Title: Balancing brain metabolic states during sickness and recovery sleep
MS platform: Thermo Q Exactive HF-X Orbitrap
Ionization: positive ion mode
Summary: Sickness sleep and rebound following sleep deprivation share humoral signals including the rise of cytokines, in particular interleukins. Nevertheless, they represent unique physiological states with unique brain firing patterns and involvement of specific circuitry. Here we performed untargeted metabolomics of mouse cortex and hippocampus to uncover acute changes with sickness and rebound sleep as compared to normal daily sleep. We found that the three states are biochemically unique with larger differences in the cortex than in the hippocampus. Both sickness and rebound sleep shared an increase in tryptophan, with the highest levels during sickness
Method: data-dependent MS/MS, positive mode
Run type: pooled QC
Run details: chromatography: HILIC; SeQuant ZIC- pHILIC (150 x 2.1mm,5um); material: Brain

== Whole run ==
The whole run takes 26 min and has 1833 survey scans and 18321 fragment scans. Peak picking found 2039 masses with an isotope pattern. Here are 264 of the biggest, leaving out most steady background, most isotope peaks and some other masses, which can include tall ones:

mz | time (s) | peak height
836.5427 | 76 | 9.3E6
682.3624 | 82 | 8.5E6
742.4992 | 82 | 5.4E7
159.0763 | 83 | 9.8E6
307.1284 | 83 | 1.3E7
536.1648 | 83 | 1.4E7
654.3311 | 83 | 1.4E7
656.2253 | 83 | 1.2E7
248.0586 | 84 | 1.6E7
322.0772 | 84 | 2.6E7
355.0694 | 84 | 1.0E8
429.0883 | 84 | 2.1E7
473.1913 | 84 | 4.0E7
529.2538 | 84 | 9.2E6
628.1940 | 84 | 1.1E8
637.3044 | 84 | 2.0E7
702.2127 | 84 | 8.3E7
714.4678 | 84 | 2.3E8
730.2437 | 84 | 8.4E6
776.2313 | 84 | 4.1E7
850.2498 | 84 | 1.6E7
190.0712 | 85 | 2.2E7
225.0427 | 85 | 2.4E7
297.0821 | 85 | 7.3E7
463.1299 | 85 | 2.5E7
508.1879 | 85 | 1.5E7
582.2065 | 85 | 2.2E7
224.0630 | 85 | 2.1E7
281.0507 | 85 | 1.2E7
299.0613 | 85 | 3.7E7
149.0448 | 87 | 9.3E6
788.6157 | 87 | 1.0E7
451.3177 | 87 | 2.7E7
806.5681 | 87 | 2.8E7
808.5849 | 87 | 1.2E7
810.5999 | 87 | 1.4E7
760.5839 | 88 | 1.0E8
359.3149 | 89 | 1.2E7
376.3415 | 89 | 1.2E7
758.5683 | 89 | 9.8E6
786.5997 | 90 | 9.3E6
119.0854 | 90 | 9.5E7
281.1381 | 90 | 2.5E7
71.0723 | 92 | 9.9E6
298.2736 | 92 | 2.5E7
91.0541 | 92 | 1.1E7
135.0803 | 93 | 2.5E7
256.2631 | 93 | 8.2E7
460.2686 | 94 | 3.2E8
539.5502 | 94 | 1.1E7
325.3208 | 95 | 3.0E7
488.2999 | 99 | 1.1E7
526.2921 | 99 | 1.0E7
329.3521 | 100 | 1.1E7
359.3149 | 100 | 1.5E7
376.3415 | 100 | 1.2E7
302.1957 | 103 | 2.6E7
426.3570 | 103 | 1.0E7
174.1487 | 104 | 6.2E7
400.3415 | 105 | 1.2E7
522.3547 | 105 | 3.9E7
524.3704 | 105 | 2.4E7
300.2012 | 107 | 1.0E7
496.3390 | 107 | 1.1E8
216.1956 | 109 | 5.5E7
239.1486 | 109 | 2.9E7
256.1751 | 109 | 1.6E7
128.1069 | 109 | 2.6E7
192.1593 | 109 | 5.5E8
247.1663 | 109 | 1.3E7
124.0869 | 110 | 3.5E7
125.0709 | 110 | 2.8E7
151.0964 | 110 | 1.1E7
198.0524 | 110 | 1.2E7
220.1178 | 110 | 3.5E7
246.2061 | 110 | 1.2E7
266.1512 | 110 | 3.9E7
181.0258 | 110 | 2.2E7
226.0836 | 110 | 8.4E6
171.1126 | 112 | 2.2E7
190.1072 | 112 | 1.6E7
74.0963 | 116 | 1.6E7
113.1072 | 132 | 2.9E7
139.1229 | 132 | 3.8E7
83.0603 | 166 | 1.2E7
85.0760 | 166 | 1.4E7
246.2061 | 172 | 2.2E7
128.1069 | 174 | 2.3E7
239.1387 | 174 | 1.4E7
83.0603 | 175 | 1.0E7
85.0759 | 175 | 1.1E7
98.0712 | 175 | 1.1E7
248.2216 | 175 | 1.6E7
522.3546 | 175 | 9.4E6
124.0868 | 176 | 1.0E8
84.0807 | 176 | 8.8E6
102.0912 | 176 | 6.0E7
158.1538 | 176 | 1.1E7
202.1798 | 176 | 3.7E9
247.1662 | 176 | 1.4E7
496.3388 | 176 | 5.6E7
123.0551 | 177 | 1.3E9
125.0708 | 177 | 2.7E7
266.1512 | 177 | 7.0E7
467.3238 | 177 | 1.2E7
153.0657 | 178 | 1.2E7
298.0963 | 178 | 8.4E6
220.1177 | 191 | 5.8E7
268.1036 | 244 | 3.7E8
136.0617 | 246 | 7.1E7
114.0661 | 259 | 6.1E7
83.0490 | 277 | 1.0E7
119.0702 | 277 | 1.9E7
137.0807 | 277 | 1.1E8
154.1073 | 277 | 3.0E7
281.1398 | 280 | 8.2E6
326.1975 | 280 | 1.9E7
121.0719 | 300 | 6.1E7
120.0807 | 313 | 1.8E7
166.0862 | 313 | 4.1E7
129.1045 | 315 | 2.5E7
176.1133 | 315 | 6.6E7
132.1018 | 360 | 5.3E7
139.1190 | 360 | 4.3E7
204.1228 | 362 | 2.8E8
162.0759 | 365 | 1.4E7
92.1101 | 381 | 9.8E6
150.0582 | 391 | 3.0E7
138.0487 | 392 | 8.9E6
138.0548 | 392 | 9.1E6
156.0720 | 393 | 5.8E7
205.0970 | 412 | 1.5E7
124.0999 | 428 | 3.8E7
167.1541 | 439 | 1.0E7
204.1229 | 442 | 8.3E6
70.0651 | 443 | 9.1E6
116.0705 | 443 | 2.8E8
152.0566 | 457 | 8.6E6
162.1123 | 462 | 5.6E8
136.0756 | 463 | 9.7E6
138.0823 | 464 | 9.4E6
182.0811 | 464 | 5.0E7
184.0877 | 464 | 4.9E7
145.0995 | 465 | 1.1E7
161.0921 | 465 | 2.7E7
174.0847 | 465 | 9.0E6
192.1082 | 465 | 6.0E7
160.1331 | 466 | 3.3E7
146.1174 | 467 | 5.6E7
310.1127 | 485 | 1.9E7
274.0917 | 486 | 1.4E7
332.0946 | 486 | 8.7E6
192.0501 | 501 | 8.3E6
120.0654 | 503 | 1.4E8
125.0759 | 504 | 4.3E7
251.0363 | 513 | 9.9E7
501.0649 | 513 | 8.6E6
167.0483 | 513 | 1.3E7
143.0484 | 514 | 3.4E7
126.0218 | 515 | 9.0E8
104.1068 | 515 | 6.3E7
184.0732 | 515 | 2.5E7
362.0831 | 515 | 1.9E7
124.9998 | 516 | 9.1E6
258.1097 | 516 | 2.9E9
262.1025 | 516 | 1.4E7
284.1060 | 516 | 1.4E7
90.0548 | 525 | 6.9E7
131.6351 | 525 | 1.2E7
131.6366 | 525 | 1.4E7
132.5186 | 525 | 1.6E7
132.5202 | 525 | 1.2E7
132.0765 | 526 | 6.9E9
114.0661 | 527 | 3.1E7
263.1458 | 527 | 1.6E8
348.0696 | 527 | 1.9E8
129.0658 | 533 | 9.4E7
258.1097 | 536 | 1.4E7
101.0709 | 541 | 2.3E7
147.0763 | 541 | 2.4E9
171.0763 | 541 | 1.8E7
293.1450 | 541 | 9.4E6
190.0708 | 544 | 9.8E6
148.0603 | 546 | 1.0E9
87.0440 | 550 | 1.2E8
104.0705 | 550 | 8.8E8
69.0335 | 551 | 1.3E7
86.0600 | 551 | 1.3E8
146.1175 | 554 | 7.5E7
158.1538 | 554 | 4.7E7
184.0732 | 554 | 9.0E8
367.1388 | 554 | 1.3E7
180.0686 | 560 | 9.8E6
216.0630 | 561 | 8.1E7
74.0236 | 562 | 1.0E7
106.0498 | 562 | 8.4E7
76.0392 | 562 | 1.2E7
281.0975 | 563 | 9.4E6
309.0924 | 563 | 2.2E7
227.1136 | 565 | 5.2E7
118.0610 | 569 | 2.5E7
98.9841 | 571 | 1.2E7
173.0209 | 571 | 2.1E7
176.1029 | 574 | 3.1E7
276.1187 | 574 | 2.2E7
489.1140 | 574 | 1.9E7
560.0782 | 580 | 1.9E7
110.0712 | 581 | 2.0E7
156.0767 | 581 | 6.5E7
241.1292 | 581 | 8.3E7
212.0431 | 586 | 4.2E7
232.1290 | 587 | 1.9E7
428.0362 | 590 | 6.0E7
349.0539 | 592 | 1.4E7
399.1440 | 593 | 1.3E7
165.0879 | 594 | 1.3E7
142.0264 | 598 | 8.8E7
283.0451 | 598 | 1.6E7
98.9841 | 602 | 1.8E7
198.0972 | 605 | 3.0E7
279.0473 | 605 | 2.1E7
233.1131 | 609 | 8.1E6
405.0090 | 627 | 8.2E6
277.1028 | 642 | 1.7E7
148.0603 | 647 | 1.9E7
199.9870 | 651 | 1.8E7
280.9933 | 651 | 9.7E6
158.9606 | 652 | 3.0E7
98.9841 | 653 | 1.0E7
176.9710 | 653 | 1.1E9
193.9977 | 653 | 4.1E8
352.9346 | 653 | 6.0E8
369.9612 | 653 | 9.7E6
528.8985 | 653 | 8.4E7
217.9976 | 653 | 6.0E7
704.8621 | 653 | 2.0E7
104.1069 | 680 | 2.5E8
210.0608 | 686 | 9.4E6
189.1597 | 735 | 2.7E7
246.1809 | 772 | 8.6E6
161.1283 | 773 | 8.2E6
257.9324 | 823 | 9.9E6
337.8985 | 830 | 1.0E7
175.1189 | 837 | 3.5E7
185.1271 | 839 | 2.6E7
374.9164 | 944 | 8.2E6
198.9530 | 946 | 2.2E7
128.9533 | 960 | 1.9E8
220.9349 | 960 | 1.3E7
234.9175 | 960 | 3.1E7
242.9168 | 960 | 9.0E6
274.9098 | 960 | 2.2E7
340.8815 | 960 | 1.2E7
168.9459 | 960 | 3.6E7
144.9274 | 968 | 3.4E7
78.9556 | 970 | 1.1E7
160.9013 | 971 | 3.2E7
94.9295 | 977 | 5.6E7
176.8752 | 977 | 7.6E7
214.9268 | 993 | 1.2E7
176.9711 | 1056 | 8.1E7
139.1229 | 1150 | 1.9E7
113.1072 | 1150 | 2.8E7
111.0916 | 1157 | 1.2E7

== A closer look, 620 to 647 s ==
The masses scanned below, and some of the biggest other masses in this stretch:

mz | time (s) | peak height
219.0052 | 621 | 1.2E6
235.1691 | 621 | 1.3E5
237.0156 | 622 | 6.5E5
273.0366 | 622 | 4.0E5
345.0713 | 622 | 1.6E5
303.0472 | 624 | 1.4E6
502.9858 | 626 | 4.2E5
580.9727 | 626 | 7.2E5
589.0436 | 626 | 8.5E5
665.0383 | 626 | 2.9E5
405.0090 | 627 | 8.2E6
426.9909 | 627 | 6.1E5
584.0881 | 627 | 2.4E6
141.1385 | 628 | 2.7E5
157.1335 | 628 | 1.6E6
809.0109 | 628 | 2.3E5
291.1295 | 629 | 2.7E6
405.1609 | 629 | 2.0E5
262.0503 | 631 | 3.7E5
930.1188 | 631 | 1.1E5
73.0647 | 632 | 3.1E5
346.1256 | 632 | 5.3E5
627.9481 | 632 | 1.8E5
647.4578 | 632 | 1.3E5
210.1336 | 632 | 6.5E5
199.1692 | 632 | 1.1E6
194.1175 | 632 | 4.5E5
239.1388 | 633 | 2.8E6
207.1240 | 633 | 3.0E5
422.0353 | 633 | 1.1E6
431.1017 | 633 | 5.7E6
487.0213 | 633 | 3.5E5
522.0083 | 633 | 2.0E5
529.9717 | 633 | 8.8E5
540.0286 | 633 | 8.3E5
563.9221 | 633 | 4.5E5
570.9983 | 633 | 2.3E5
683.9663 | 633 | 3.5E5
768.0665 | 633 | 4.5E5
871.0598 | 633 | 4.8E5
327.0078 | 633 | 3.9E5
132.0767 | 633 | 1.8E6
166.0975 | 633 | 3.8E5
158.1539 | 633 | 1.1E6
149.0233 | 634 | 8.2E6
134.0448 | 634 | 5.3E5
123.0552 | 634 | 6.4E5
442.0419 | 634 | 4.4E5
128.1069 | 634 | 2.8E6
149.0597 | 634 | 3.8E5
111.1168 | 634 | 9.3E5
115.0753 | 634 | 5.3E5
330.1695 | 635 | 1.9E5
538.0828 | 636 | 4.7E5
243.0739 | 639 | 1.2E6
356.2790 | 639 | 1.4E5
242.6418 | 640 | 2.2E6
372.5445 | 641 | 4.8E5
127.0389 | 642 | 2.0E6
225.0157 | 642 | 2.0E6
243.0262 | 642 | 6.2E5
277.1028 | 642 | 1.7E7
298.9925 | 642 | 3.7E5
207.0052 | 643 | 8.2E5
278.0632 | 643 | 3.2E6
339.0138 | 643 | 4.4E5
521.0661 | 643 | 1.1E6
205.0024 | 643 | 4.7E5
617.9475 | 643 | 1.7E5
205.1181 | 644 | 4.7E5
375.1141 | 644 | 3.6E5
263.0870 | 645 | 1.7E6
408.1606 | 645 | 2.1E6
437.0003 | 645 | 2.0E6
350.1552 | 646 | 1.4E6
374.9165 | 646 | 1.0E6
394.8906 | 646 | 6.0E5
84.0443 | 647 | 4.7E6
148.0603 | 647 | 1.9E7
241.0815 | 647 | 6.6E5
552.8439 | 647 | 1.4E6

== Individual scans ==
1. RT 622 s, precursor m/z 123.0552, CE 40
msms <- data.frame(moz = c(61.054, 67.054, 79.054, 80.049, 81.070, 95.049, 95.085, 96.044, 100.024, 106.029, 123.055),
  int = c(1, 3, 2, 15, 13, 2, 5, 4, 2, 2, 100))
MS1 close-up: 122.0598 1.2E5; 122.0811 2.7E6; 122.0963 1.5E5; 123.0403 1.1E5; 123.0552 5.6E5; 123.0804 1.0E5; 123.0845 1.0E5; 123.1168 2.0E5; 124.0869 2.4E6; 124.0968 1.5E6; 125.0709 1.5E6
Neutral losses: HNCO to 80.049. Tentatively Nicotinamide, NC(=O)c1cccnc1 (C6H6N2O, [M+H]+). The spectrum may be mixed.

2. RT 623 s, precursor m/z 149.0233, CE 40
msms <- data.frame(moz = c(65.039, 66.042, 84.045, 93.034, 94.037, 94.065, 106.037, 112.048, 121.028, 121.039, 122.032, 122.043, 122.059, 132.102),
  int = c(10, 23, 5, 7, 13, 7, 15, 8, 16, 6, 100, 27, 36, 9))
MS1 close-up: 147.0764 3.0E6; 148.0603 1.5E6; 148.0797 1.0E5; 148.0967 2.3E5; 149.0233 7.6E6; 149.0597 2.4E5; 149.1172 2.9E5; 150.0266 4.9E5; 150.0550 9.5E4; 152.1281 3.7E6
Neutral losses: CO to 121.028. Ion formula probably C8H5O3+. Some main peaks are unassigned, so the spectrum may be mixed.

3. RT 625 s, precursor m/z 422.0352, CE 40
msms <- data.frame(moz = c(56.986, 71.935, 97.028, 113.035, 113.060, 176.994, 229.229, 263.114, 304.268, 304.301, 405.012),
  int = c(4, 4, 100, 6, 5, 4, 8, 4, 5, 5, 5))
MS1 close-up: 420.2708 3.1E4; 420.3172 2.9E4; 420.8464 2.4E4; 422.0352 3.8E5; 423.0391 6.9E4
[M+NH4]+ of C9H14N2O12P2, probably Uridine 5'-diphosphate, O=c1ccn(C2OC(COP(=O)(O)OP(=O)(O)O)C(O)C2O)c(=O)[nH]1. (p = 0.85).
Structure candidates for C9H14N2O12P2 [M+NH4]+, most likely first:
- Uridine 5'-diphosphate, O=c1ccn(C2OC(COP(=O)(O)OP(=O)(O)O)C(O)C2O)c(=O)[nH]1, p=85%
- none of these, p=15%

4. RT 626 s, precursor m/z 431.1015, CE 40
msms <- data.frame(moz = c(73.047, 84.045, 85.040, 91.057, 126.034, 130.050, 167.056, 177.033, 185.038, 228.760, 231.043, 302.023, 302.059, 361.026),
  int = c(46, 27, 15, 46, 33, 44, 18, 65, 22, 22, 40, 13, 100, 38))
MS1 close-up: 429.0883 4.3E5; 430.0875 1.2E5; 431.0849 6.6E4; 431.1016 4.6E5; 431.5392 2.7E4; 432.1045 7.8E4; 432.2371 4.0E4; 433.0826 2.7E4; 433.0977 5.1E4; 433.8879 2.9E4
Neutral losses: C5H7NO3 to 302.059. Fragments with one fitting formula: 167.056 C6H7N4O2+, 130.050 C5H8NO3+, 85.040 C3H5N2O+, 84.045 C4H6NO+. Tentative formulas, best first: C19H19N4O6S+, score 0.55. If right, neutral C19H18N4O6S, [M+H]+. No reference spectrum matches.

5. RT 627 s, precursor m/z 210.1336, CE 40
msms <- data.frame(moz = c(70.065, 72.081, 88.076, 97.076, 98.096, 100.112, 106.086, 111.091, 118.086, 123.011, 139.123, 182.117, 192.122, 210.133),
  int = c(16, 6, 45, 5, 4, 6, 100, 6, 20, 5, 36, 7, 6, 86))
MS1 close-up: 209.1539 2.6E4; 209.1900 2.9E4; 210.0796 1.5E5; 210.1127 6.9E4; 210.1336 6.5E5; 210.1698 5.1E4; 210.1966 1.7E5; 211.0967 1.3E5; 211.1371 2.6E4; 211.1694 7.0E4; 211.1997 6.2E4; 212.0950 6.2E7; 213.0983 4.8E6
Likely bis-tris, OCCN(CCO)C(CO)(CO)CO or a close isomer (C8H19NO5, [M+H]+). (p = 0.79).
Structure candidates for C8H19NO5 [M+H]+, most likely first:
- bis-tris, OCCN(CCO)C(CO)(CO)CO, p=43%
- none of these, p=57%

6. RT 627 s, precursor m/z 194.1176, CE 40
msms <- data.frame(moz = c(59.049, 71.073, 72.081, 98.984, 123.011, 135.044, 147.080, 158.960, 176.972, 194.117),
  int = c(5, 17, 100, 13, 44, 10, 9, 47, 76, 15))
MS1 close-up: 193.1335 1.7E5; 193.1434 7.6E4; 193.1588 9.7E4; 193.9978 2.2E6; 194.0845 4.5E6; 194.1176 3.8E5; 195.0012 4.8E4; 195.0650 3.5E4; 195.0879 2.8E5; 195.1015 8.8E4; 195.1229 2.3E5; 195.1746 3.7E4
Fragments with one fitting formula: 72.081 C4H10N+. No confident formula. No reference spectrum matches. The spectrum may be mixed.

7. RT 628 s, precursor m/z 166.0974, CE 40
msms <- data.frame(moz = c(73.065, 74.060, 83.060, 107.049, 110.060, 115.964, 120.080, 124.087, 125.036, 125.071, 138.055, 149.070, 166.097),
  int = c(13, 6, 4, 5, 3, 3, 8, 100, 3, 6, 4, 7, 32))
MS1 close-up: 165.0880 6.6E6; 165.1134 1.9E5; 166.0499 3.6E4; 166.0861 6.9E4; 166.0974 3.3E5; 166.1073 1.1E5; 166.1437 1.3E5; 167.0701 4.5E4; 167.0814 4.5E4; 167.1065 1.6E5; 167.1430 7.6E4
Neutral losses: C2H2O to 124.087. Ion C8H12N3O+, likely [M+H]+ of C8H11N3O; structure open. (p = 0.83) The spectrum may be mixed.

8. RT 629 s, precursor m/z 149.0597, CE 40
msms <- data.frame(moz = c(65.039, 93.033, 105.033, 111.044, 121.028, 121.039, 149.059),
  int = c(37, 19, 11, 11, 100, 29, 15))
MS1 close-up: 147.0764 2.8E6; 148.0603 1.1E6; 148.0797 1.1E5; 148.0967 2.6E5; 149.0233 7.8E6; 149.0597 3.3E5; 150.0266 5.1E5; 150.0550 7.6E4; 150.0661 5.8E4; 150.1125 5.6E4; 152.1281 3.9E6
Composition C9H9O2+; not identified further. (p = 1.00).
Structure candidates for C9H10O3 [M+H-H2O]+, most likely first:
- Ethyl salicylate, CCOC(=O)c1ccccc1O, p=20%
- 2-Ethoxybenzoic acid, CCOc1ccccc1C(=O)O, p=3%
- none of these, p=77%

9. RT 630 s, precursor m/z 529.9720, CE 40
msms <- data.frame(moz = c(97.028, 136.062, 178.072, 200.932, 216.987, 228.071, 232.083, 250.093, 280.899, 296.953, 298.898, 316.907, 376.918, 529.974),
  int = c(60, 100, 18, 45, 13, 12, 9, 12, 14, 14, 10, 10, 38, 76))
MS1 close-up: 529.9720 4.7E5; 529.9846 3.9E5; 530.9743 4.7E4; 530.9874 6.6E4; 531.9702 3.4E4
Fragments with one fitting formula: 136.062 C5H6N5+, 97.028 C5H5O2+. No confident formula. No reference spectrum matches.

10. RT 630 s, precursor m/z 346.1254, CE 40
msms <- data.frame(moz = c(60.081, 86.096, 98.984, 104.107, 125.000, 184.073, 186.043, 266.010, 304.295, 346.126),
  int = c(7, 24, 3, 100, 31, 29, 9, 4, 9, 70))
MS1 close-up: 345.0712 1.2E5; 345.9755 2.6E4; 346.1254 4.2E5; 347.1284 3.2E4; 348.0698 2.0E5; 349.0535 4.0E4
Neutral losses: C6H10O5 to 184.073. Ion C11H25NO9P+, likely [M+H]+ of C11H24NO9P; structure open. (p = 0.82)

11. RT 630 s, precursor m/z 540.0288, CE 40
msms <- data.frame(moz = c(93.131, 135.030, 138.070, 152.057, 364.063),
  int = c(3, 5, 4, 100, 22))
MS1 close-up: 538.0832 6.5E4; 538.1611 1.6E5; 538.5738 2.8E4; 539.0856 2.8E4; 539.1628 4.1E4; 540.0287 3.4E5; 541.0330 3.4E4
Ion formula probably C11H21N5O14P3+. (p = 0.90)

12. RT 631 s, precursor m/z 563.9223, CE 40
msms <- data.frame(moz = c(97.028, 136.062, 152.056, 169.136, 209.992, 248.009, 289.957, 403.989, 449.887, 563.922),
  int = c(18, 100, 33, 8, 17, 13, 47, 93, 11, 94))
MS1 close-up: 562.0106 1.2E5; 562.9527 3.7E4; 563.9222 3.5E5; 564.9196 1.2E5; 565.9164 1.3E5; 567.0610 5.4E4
Fragments with one fitting formula: 136.062 C5H6N5+, 97.028 C5H5O2+. No confident formula. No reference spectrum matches.

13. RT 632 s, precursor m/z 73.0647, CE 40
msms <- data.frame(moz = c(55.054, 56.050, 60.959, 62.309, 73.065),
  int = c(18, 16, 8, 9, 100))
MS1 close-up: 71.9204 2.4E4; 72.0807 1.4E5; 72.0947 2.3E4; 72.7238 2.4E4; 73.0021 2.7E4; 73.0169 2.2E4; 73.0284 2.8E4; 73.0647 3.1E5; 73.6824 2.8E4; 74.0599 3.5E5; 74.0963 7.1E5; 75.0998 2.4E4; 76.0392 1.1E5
Neutral losses: H2O to 55.054. Ion C4H9O+, likely [M+H]+ of C4H8O; structure open.

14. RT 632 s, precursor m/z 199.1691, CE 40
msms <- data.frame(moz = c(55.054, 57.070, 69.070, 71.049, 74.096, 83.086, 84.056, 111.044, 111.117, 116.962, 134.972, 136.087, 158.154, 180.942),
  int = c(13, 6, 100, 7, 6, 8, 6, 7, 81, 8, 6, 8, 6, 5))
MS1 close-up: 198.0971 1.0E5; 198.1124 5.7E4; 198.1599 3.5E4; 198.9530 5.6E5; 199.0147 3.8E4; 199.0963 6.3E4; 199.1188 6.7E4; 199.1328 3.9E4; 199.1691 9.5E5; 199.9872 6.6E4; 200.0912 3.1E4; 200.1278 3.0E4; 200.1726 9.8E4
Composition C12H23O2+; not identified further. (p = 1.00)

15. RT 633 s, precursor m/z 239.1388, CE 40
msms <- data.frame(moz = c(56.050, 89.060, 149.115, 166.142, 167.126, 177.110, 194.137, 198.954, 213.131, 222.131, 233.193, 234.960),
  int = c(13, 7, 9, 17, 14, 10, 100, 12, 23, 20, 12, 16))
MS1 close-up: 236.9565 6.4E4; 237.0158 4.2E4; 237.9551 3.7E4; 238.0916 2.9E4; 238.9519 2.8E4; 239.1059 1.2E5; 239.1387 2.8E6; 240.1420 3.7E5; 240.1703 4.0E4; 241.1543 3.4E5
Fragments with one fitting formula: 89.060 C4H9O2+, 56.050 C3H6N+. No confident formula. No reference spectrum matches.

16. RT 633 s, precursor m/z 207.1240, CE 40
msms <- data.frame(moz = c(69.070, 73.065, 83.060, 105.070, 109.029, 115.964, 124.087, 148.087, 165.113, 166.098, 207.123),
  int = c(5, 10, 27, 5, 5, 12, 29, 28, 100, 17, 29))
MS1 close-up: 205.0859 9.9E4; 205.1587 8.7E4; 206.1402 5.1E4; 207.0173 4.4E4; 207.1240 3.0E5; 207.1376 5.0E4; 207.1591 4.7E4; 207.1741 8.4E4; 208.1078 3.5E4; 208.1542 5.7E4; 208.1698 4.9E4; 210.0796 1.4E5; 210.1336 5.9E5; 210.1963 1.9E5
Composition C10H15N4O+; not identified further. (p = 0.95)

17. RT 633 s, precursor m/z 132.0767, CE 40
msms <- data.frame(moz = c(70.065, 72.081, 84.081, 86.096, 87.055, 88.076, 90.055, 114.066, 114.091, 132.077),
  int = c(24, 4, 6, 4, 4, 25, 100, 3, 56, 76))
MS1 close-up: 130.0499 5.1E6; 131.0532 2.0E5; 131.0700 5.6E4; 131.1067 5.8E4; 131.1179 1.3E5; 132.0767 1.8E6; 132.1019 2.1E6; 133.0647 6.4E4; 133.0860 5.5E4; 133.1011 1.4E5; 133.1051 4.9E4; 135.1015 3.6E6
[M+H]+ of C4H9N3O2, probably Creatine, CN(CC(=O)O)C(=N)N. The spectrum may be mixed.

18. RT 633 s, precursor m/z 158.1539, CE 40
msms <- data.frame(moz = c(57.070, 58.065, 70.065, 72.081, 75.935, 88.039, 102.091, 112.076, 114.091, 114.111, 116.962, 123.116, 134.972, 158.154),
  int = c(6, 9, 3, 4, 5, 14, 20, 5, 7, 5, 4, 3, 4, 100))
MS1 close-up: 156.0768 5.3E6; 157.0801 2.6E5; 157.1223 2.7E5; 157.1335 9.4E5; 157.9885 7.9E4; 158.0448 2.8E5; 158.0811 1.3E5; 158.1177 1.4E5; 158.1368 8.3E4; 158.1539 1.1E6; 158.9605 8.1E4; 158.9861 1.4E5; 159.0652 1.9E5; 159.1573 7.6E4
Neutral losses: H2O + NH3 to 123.116, C4H8 to 102.091. Ion C9H20NO+, likely [M+H]+ of C9H19NO; structure open. (p = 0.87)

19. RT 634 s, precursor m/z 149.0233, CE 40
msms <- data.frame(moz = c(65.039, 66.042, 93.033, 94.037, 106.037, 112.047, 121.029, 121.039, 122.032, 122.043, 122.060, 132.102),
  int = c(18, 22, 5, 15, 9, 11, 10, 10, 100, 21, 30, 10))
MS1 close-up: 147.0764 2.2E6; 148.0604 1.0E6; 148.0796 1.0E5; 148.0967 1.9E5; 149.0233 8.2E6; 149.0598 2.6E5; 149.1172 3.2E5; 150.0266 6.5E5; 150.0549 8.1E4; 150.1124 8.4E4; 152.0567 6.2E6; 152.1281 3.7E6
Neutral losses: CO to 121.029. Ion formula probably C8H5O3+. Some main peaks are unassigned, so the spectrum may be mixed.

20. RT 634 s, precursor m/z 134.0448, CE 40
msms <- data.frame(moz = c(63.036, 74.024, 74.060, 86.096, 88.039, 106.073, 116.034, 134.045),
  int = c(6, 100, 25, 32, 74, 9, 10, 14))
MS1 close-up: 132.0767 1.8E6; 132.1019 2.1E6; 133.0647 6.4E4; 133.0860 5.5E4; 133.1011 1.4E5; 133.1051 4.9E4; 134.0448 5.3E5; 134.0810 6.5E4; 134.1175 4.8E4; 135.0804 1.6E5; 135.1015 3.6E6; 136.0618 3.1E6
Aspartic acid, NC(CC(=O)O)C(=O)O; C4H7NO4, [M+H]+. No standard was run. (p = 0.95).
Structure candidates for C4H7NO4 [M+H]+, most likely first:
- Aspartic acid, NC(CC(=O)O)C(=O)O, p=95%
- none of these, p=5%

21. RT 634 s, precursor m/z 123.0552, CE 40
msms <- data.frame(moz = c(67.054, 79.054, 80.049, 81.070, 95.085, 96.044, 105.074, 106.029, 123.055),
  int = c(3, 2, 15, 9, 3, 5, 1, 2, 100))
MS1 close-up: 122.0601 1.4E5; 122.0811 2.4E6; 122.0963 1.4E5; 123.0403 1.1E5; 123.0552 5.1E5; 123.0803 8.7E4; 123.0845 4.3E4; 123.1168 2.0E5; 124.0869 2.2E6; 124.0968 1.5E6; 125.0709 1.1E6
Neutral losses: NH3 to 106.029, HCN to 96.044, HNCO to 80.049. Tentatively Nicotinamide, NC(=O)c1cccnc1 (C6H6N2O, [M+H]+). (p = 0.62).
Structure candidates for C6H6N2O [M+H]+, most likely first:
- Nicotinamide, NC(=O)c1cccnc1, p=62%
- none of these, p=38%

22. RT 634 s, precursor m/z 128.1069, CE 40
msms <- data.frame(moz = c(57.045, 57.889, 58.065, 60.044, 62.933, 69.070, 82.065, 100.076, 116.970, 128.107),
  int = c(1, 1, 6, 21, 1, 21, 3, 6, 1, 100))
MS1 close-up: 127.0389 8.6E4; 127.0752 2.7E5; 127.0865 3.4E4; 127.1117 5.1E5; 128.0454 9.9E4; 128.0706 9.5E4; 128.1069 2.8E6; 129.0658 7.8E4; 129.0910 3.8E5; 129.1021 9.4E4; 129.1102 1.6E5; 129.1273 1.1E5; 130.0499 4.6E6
Composition C7H14NO+; not identified further. (p = 1.00).
Structure candidates for C7H13NO [M+H]+, most likely first:
- N-cyclopentylacetamide, CC(=O)NC1CCCC1, p=17%
- 2,4,4-trimethyl-5,6-dihydro-1,3-oxazine, CC1=NC(C)(C)CCO1, p=4%
- none of these, p=79%

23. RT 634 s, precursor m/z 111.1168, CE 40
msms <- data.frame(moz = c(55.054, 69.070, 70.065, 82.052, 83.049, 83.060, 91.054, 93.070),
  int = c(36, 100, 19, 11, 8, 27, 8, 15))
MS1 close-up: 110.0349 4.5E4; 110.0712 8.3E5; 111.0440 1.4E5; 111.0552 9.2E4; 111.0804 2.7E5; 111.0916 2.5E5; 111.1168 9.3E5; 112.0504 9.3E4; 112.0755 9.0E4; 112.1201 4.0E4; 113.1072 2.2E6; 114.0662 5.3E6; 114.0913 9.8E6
Neutral losses: C3H6 to 69.070, C4H8 to 55.054. Fragments with one fitting formula: 69.070 C5H9+, 55.054 C4H7+. No confident formula. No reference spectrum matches.

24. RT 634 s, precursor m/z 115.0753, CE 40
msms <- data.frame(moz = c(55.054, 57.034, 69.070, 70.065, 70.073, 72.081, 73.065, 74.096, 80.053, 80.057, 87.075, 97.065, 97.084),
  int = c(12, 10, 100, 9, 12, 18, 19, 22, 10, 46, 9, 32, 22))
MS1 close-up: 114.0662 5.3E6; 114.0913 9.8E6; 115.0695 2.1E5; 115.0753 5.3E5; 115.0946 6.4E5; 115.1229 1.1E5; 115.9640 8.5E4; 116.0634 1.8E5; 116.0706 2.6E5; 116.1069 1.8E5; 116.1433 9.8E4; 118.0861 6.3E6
Ion C6H11O2+, likely [M+H]+ of C6H10O2; structure open. (p = 0.96).
Structure candidates for C6H10O2 [M+H]+, most likely first:
- Caprolactone, O=C1CCCCCO1, p=25%
- Hexane-2,5-dione, CC(=O)CCC(C)=O, p=4%
- Gamma-Caprolactone, CCC1CCC(=O)O1, p=4%
- 3,4-hexanedione, CCC(=O)C(=O)CC, p=4%
- none of these, p=63%

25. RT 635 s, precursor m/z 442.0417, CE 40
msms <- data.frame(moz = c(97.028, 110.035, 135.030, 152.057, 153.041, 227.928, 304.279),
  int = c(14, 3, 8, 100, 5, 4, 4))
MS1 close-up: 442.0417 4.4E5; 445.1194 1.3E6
Fragments with one fitting formula: 135.030 C5H3N4O+, 97.028 C5H5O2+. No confident formula. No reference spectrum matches.

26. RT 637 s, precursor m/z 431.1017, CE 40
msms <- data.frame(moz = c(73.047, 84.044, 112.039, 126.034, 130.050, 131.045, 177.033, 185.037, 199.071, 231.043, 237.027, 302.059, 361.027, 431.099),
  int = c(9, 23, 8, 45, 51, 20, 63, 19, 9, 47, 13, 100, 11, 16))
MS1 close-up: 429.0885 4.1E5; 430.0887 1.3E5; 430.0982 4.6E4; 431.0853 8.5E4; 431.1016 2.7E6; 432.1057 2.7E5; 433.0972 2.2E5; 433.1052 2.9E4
Neutral losses: C5H7NO3 to 302.059. Fragments with one fitting formula: 130.050 C5H8NO3+, 112.039 C5H6NO2+, 84.044 C4H6NO+. Tentative formulas, best first: C19H19N4O6S+, score 0.62. If right, neutral C19H18N4O6S, [M+H]+. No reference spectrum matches.

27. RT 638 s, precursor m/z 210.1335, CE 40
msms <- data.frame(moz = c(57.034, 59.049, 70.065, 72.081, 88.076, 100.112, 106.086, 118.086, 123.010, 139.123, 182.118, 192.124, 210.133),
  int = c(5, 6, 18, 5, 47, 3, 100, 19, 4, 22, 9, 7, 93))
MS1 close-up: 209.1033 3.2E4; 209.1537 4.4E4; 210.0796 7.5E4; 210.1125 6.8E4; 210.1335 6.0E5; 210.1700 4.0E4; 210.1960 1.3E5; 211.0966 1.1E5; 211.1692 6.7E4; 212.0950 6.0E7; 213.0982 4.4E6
Composition C8H20NO5+; not identified further. (p = 1.00)

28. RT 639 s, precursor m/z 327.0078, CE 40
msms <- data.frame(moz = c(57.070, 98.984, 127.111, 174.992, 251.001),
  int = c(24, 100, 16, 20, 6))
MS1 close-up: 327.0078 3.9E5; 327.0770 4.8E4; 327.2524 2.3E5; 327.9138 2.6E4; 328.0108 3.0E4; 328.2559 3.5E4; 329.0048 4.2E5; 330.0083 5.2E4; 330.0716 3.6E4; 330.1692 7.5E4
Ion formula probably C9H19Cl3O4P+. (p = 0.80).
Structure candidates for C9H18Cl3O4P [M+H]+, most likely first:
- Tris(2-chloropropyl) phosphate, CC(Cl)COP(=O)(OCC(C)Cl)OCC(C)Cl, p=19%
- Tris(1-chloro-2-propyl)phosphate, CC(CCl)OP(=O)(OC(C)CCl)OC(C)CCl, p=17%
- bis(1-chloropropan-2-yl) 2-chloropropyl phosphate, CC(Cl)COP(=O)(OC(C)CCl)OC(C)CCl, p=6%
- 1-chloropropan-2-yl bis(2-chloropropyl) phosphate, CC(Cl)COP(=O)(OCC(C)Cl)OC(C)CCl, p=4%
- Tris(3-chloropropyl) phosphate, O=P(OCCCCl)(OCCCCl)OCCCCl, p=4%
- none of these, p=50%

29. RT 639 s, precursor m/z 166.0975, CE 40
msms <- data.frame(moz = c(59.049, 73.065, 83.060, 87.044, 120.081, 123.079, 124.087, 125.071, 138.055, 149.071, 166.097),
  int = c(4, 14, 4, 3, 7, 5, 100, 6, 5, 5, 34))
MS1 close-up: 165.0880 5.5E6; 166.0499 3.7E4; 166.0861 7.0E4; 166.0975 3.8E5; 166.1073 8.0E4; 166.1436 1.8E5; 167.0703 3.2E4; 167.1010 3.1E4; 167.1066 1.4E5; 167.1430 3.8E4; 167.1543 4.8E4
Ion C8H12N3O+, likely [M+H]+ of C8H11N3O; structure open. (p = 0.83)

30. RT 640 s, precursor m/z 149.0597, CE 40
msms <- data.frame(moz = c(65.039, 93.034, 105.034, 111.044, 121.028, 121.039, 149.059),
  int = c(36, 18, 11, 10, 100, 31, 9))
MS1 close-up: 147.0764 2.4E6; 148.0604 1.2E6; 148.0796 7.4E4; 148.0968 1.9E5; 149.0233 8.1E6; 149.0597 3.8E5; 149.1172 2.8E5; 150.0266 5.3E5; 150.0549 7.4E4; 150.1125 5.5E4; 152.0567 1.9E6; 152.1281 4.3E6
Composition C9H9O2+; not identified further. (p = 1.00).
Structure candidates for C9H10O3 [M+H-H2O]+, most likely first:
- Ethyl salicylate, CCOC(=O)c1ccccc1O, p=20%
- 2-Ethoxybenzoic acid, CCOc1ccccc1C(=O)O, p=3%
- none of these, p=77%

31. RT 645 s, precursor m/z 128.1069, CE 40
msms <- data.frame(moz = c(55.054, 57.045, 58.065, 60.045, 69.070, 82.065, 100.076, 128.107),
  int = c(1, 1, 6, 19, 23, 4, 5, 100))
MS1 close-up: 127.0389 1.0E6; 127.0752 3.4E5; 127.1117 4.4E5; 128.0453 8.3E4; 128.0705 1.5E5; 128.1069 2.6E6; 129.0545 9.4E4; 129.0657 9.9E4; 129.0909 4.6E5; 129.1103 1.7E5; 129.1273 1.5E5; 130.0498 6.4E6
Composition C7H14NO+; not identified further. (p = 1.00)

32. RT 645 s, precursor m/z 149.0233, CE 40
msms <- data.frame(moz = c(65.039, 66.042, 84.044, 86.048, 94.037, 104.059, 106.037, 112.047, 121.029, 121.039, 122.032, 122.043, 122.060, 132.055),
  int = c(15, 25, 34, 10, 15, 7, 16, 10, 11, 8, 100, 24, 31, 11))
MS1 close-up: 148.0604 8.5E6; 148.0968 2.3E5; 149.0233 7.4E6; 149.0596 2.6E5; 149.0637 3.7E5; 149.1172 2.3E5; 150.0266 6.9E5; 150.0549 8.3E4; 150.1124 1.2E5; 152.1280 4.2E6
Neutral losses: CO to 121.029. Ion formula probably C8H5O3+. Possibly formed in the source. Some main peaks are unassigned, so the spectrum may be mixed.

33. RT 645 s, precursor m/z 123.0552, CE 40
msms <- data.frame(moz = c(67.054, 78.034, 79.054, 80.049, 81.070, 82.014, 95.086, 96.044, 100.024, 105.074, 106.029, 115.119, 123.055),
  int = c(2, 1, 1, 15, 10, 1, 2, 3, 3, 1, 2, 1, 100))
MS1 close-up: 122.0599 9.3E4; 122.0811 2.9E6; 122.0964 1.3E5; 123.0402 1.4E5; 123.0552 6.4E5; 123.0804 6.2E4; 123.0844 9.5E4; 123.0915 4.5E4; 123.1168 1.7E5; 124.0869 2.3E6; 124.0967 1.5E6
Neutral losses: NH3 to 106.029, HCN to 96.044, HNCO to 80.049. Tentatively Nicotinamide, NC(=O)c1cccnc1 (C6H6N2O, [M+H]+). (p = 0.62).
Structure candidates for C6H6N2O [M+H]+, most likely first:
- Nicotinamide, NC(=O)c1cccnc1, p=62%
- none of these, p=38%

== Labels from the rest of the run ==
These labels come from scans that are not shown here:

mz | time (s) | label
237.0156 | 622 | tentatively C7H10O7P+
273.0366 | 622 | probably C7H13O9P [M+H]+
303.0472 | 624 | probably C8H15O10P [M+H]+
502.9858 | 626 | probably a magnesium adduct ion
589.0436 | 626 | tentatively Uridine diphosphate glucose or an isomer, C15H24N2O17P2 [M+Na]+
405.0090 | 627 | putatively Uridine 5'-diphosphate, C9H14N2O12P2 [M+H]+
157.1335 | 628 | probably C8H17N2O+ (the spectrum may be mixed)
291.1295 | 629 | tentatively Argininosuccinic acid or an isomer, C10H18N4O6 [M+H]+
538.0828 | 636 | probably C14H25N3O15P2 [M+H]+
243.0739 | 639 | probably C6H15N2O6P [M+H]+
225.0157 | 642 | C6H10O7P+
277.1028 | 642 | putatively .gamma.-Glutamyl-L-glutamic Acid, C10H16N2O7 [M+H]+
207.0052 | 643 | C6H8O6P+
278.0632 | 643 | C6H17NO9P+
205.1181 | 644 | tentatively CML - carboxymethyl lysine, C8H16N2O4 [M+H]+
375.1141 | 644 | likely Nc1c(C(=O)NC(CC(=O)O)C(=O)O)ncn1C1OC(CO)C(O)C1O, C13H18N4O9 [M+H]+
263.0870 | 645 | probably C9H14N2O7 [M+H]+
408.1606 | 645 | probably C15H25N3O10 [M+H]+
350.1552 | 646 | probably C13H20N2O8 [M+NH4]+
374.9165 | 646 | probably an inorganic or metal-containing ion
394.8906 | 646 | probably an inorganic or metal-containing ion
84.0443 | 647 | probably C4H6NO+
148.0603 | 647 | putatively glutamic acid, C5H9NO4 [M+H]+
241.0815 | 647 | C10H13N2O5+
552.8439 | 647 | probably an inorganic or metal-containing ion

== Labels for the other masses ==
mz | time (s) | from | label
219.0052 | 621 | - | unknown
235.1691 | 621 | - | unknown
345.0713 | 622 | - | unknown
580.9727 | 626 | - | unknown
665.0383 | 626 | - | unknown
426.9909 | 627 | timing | probably [M+Na]+ of the molecule that gives 405.0090 (putatively Uridine 5'-diphosphate)
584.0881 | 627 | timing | probably [M+NH4]+ of the molecule that gives 589.0436 (tentatively Uridine diphosphate glucose or an isomer)
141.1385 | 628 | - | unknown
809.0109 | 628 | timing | probably [2M+H]+ of the molecule that gives 405.0090 (putatively Uridine 5'-diphosphate)
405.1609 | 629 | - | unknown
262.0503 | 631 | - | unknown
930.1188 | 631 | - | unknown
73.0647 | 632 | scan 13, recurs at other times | probably C4H8O [M+H]+ (perhaps background, or a peak's tail)
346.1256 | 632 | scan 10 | probably C11H24NO9P [M+H]+
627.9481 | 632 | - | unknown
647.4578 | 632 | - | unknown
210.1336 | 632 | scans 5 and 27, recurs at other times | likely bis-tris or an isomer, C8H19NO5 [M+H]+, usually a lab contaminant (perhaps background, or a peak's tail)
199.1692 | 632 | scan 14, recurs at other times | C12H23O2+ (perhaps background, or a peak's tail)
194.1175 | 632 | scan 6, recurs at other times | unknown (perhaps background, or a peak's tail)
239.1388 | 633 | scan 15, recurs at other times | unknown (perhaps background, or a peak's tail)
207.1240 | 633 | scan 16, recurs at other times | C10H15N4O+ (perhaps background, or a peak's tail)
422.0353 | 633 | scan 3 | likely Uridine 5'-diphosphate, C9H14N2O12P2 [M+NH4]+
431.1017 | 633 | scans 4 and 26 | unknown
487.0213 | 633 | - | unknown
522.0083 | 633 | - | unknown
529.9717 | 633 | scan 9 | unknown
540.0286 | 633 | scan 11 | tentatively C11H21N5O14P3+
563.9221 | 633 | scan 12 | unknown
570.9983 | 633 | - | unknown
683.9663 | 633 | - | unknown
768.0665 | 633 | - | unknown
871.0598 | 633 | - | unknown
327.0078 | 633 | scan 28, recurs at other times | tentatively C9H19Cl3O4P+ (perhaps background, or a peak's tail)
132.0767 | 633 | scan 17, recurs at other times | likely Creatine, C4H9N3O2 [M+H]+ (the spectrum may be mixed) (perhaps background, or a peak's tail)
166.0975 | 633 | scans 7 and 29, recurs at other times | probably C8H11N3O [M+H]+ (the spectrum may be mixed) (perhaps background, or a peak's tail)
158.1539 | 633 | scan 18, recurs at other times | probably C9H19NO [M+H]+ (perhaps background, or a peak's tail)
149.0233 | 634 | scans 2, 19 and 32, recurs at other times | tentatively C8H5O3+ (the spectrum may be mixed) (perhaps background, or a peak's tail)
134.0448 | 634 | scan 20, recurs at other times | Aspartic acid, C4H7NO4 [M+H]+ (perhaps background, or a peak's tail)
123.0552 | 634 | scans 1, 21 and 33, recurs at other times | tentatively Nicotinamide, C6H6N2O [M+H]+ (the spectrum may be mixed) (perhaps background, or a peak's tail)
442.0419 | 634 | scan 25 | unknown
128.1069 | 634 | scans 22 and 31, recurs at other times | C7H14NO+ (perhaps background, or a peak's tail)
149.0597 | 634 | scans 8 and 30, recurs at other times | C9H9O2+ (perhaps background, or a peak's tail)
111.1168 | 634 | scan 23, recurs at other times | unknown (perhaps background, or a peak's tail)
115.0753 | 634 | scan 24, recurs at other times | probably C6H10O2 [M+H]+ (perhaps background, or a peak's tail)
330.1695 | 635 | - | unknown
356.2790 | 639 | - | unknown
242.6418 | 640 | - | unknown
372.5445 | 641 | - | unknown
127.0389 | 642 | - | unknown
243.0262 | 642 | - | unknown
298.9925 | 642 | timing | probably [M+K]+ of the molecule that gives 278.0632 (C6H13O9P)
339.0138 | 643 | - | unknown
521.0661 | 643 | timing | probably [2M+H]+ of the molecule that gives 278.0632 (C6H13O9P)
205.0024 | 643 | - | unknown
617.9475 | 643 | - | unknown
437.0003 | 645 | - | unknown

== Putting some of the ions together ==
- At 626 s, 2 masses probably come from one molecule, tentatively Uridine diphosphate glucose or an isomer (C15H24N2O17P2): 589.0436 [M+Na]+ and 584.0881 [M+NH4]+.
- At 627 s, 3 masses probably come from one molecule, putatively Uridine 5'-diphosphate (C9H14N2O12P2): 405.0090 [M+H]+, 426.9909 [M+Na]+ and 809.0109 [2M+H]+.
- At 643 s, 3 masses probably come from one molecule, C6H13O9P: 278.0632 [M+NH4]+, 298.9925 [M+K]+ and 521.0661 [2M+H]+.